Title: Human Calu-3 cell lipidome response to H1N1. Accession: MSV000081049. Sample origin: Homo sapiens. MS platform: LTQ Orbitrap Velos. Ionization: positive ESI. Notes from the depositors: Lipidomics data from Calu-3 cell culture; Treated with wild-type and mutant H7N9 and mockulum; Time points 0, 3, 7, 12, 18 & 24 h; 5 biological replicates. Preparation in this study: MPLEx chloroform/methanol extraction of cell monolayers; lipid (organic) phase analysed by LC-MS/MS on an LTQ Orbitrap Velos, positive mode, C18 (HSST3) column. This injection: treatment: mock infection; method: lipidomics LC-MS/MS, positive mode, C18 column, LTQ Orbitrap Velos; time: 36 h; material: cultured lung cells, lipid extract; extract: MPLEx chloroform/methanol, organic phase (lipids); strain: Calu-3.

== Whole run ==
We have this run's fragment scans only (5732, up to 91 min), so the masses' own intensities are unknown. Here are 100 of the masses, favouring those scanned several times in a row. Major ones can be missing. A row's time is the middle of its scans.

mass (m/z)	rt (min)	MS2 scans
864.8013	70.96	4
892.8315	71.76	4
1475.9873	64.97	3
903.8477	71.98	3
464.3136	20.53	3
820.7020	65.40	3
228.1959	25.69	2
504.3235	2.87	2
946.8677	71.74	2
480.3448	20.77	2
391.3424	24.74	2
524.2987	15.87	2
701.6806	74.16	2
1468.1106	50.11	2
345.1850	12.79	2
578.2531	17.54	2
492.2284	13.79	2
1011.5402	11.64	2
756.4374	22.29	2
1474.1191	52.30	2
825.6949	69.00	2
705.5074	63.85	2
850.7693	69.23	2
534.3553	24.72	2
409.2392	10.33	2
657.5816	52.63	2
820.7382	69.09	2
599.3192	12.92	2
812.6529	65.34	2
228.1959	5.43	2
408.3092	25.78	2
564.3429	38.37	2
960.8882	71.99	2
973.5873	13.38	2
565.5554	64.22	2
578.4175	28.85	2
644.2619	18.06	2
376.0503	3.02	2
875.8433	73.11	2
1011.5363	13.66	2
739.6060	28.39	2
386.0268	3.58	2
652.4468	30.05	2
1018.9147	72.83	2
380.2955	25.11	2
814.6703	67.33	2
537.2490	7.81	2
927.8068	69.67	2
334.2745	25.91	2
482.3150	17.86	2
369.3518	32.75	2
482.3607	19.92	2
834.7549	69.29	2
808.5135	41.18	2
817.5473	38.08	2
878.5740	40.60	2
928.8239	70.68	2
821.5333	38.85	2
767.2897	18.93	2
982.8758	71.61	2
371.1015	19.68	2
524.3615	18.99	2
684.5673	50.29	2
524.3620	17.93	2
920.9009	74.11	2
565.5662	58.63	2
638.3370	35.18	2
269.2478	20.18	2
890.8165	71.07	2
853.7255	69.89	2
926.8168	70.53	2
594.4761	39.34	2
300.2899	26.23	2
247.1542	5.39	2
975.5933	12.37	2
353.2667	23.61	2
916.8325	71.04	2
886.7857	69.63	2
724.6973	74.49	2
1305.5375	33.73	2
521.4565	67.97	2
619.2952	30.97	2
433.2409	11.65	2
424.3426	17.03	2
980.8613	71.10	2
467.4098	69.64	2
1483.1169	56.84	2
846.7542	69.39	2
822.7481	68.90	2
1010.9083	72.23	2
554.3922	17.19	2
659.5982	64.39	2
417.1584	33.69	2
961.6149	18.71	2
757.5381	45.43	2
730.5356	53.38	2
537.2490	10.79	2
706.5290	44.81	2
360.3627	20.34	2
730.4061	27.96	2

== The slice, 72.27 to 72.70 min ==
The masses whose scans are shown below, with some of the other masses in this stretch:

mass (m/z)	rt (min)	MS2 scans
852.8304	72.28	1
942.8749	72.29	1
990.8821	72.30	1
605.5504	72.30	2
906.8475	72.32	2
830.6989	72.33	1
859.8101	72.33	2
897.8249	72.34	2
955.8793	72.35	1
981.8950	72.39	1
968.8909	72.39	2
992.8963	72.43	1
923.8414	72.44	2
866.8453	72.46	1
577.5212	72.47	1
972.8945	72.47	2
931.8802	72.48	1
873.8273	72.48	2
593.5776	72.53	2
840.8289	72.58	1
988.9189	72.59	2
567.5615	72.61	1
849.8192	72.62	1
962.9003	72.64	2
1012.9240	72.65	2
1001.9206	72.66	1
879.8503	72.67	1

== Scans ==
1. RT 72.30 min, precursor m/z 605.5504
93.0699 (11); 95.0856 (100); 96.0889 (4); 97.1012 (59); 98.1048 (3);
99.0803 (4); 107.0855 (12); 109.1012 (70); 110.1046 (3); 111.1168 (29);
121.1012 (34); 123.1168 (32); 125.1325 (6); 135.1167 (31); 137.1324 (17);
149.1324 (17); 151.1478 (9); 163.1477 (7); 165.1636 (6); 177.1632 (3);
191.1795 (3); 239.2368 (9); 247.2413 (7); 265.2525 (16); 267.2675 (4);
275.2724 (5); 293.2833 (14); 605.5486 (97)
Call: Assigned product ions: 135.1167 C10H15+, 123.1168 C9H15+, 121.1012 C9H13+, 109.1012 C8H13+, 97.1012 C7H13+, 95.0856 C7H11+. Composition C39H73O4+; not identified further. Likely class: Glycerolipids.

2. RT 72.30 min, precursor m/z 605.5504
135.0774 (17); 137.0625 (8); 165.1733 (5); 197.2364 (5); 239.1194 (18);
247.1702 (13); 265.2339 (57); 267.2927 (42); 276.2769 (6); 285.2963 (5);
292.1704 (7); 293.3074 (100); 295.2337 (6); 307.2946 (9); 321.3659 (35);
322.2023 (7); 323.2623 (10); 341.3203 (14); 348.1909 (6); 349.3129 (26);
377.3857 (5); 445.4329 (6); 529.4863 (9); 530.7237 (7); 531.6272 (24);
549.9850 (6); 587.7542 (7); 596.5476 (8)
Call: Composition C39H73O4+; not identified further. This scan alone may not settle the call.

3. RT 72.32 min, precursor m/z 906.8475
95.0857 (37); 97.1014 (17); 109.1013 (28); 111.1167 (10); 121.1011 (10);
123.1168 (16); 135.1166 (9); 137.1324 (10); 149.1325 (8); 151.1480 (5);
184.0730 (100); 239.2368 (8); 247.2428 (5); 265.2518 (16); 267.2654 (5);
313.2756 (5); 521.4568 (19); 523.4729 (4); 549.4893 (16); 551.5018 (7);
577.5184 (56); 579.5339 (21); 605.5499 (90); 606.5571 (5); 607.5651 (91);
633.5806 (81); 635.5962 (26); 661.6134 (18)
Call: Peaks explained: 633.5806 C41H77O4+, 607.5651 C39H75O4+, 605.5499 C39H73O4+, 577.5184 C37H69O4+. Level 3: TG 54:1 | C57H108O6 | [M+NH4]+. Only the total of carbons and double bonds is known.

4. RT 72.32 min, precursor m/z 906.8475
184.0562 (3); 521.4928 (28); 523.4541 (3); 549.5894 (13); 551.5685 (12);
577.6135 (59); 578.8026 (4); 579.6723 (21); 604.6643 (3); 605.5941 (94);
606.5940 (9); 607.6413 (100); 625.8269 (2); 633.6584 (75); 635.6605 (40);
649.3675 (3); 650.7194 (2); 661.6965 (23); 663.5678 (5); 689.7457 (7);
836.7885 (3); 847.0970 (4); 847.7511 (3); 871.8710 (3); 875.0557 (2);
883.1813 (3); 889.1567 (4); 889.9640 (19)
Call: Fragment formulas: 607.6413 C41H83O2+, 521.4928 C34H65O3+. Tentative composition C57H112NO6+.

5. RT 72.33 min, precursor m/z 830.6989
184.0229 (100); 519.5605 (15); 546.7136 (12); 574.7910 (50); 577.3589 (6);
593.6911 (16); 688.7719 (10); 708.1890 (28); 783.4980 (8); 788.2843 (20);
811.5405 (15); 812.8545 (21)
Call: Tentative composition C48H97NO7P+. This scan alone may not settle the call.

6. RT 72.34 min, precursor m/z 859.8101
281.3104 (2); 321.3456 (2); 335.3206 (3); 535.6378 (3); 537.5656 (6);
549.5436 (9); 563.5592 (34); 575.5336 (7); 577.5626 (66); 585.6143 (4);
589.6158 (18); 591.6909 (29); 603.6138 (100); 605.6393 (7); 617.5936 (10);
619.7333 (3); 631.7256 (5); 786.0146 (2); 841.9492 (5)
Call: Tentative composition C56H107O5+. Another ion of the same compound would help confirm this. Much of the strong signal is not assigned to this ion.

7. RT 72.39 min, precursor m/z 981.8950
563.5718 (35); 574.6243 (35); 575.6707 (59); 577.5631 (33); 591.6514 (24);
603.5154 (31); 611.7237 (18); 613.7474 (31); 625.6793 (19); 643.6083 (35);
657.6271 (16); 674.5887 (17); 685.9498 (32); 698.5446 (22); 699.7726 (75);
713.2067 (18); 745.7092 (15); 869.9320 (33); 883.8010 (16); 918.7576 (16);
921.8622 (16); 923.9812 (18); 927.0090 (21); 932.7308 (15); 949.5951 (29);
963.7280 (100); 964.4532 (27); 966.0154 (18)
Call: Tentative composition C63H117N2O5+. Another ion of the same compound would help confirm this.

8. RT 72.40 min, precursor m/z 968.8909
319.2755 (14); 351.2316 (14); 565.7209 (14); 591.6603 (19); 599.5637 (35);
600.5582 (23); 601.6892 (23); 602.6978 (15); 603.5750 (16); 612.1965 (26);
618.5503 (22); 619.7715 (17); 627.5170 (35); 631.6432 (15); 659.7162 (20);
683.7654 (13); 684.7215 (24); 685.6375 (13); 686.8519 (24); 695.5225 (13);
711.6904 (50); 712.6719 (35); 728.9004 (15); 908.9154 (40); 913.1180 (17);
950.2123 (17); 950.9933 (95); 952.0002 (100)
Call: Tentative composition C63H116NO5+. What was isolated is the M+2 isotope of that ion.

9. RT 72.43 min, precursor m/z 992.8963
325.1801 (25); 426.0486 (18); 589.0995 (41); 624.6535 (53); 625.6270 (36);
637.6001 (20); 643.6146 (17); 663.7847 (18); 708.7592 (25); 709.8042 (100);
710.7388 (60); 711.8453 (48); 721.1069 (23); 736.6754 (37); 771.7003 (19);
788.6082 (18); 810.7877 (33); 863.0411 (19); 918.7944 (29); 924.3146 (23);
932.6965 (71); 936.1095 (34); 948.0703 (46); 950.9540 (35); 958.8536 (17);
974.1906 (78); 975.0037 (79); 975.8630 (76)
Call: Tentative composition C65H118NO5+. This scan alone may not settle the call.

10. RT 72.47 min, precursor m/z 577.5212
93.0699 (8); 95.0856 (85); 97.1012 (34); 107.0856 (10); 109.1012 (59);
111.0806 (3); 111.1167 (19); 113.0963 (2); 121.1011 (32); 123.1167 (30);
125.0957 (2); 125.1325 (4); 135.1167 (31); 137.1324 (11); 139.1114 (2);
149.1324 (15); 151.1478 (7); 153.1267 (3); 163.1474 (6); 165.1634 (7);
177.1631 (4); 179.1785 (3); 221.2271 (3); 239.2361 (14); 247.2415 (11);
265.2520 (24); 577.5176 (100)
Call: Fragments: 121.1011 C9H13+, 109.1012 C8H13+, 97.1012 C7H13+, 95.0856 C7H11+. Composition C37H69O4+; not identified further. Likely class: Glycerolipids.

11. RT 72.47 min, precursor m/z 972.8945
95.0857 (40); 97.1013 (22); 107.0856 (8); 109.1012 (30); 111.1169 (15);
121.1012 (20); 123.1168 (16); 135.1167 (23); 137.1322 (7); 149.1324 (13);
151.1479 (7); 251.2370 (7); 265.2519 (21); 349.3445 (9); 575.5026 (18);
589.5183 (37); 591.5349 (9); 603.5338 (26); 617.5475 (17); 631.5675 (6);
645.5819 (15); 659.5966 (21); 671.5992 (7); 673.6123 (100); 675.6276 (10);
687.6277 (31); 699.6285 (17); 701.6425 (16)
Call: Assigned ions: 673.6123 C44H81O4+, 95.0857 C7H11+. [M+NH4]+ of TG 59:3, C62H114O6 (rule-based lipid annotation). Only the total of carbons and double bonds is known.

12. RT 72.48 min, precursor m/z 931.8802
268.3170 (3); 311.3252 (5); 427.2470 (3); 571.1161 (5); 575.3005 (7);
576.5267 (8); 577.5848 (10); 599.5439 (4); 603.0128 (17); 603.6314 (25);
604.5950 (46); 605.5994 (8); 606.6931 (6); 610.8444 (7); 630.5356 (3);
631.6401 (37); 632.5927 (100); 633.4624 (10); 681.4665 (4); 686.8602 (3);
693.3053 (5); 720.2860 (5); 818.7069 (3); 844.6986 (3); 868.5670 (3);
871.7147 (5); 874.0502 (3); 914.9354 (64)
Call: Tentative composition C59H115N2O5+. Another ion of the same compound would help confirm this.

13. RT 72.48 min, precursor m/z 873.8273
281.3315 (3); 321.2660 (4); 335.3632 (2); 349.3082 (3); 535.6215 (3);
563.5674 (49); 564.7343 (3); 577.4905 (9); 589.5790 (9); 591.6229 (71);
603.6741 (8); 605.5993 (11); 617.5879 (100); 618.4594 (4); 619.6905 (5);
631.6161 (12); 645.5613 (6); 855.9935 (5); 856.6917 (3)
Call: C57H109O5+; most likely C57H108O5 as [M+H]+. No structure assigned.

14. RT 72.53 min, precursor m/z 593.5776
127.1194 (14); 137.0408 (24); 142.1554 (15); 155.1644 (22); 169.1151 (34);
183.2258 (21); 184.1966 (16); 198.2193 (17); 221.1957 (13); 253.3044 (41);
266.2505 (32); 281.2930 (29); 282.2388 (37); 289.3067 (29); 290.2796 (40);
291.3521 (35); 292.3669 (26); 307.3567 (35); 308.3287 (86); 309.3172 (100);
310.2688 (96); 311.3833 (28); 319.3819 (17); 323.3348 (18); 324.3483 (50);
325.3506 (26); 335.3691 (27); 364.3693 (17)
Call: No formula scored well. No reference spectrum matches.

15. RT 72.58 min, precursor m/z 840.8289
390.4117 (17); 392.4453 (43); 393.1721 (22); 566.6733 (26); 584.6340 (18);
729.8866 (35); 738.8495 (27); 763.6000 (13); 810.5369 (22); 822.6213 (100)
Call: Tentative composition C53H108NO5+. What was isolated is the M+2 isotope of that ion.

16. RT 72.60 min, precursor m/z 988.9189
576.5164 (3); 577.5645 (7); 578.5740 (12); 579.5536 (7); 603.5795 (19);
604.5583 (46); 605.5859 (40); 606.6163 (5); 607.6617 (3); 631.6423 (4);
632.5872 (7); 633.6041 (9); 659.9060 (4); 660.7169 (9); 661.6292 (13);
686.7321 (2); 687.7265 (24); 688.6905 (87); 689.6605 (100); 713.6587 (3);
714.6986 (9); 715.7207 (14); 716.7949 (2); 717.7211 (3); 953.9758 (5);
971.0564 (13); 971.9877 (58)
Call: Composition C63H120NO6+; not identified further. What was isolated is the M+2 isotope of that ion.

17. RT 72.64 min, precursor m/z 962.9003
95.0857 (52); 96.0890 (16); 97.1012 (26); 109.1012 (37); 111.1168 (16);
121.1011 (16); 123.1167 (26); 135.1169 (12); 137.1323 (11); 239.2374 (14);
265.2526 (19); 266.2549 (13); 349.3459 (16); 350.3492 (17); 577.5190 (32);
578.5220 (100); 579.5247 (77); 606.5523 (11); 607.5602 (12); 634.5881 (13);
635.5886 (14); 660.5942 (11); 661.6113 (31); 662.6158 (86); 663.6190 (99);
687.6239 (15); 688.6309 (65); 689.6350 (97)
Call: Low-mass fragments fit 123.1167 C9H15+, 111.1168 C8H15+, 109.1012 C8H13+, 97.1012 C7H13+, 95.0857 C7H11+. No formula scored well. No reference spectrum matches.

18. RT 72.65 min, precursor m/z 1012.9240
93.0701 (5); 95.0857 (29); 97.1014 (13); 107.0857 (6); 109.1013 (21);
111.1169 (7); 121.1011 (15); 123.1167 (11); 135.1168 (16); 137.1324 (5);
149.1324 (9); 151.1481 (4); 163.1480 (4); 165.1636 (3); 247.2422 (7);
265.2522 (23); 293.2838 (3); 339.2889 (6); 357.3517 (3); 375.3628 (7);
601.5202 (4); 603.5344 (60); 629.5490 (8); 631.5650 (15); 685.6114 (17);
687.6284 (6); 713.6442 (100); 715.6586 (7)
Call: Lipid: TG 62:4 (C65H118O6, [M+NH4]+).

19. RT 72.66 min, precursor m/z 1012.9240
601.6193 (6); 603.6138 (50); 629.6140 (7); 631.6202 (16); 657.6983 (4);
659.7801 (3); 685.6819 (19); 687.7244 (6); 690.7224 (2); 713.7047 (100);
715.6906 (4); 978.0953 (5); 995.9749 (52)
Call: Composition C65H122NO6+; not identified further. This scan alone may not settle the call.

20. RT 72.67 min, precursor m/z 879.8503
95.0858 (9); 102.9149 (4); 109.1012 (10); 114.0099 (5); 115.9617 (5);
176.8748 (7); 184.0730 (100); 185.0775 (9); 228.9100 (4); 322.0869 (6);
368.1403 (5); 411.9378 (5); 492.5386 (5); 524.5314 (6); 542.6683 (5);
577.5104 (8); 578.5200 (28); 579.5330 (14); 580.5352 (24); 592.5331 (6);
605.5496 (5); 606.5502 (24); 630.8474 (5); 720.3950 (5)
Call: Low-mass fragments fit 109.1012 C8H13+, 95.0858 C7H11+. No formula scored well. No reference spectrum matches.

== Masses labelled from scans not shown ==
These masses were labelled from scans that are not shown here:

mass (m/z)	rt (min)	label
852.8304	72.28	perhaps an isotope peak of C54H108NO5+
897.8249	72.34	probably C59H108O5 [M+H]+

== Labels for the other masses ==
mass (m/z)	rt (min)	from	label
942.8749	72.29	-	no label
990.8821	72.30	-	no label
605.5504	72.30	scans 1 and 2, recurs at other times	C39H73O4+ (perhaps background, or a peak's tail)
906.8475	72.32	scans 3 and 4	TG 54:1, C57H108O6 [M+NH4]+
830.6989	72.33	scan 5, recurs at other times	tentatively C48H97NO7P+ (perhaps background, or a peak's tail)
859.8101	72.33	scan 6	tentatively C56H107O5+ (the spectrum may be mixed)
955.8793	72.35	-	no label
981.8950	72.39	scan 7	tentatively C63H117N2O5+
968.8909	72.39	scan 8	perhaps an isotope peak of C63H116NO5+
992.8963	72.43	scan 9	tentatively C65H118NO5+
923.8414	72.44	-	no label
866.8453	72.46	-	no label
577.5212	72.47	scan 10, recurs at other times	C37H69O4+ (perhaps background, or a peak's tail)
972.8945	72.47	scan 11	TG 59:3, C62H114O6 [M+NH4]+
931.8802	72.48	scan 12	tentatively C59H115N2O5+
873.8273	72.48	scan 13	probably C57H108O5 [M+H]+
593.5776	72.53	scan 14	no label
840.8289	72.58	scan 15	perhaps an isotope peak of C53H108NO5+
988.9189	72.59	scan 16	perhaps an isotope peak of C63H120NO6+
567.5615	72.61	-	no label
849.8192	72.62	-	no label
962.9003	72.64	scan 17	no label
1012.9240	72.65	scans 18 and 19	TG 62:4, C65H118O6 [M+NH4]+
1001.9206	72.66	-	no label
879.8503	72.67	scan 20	no label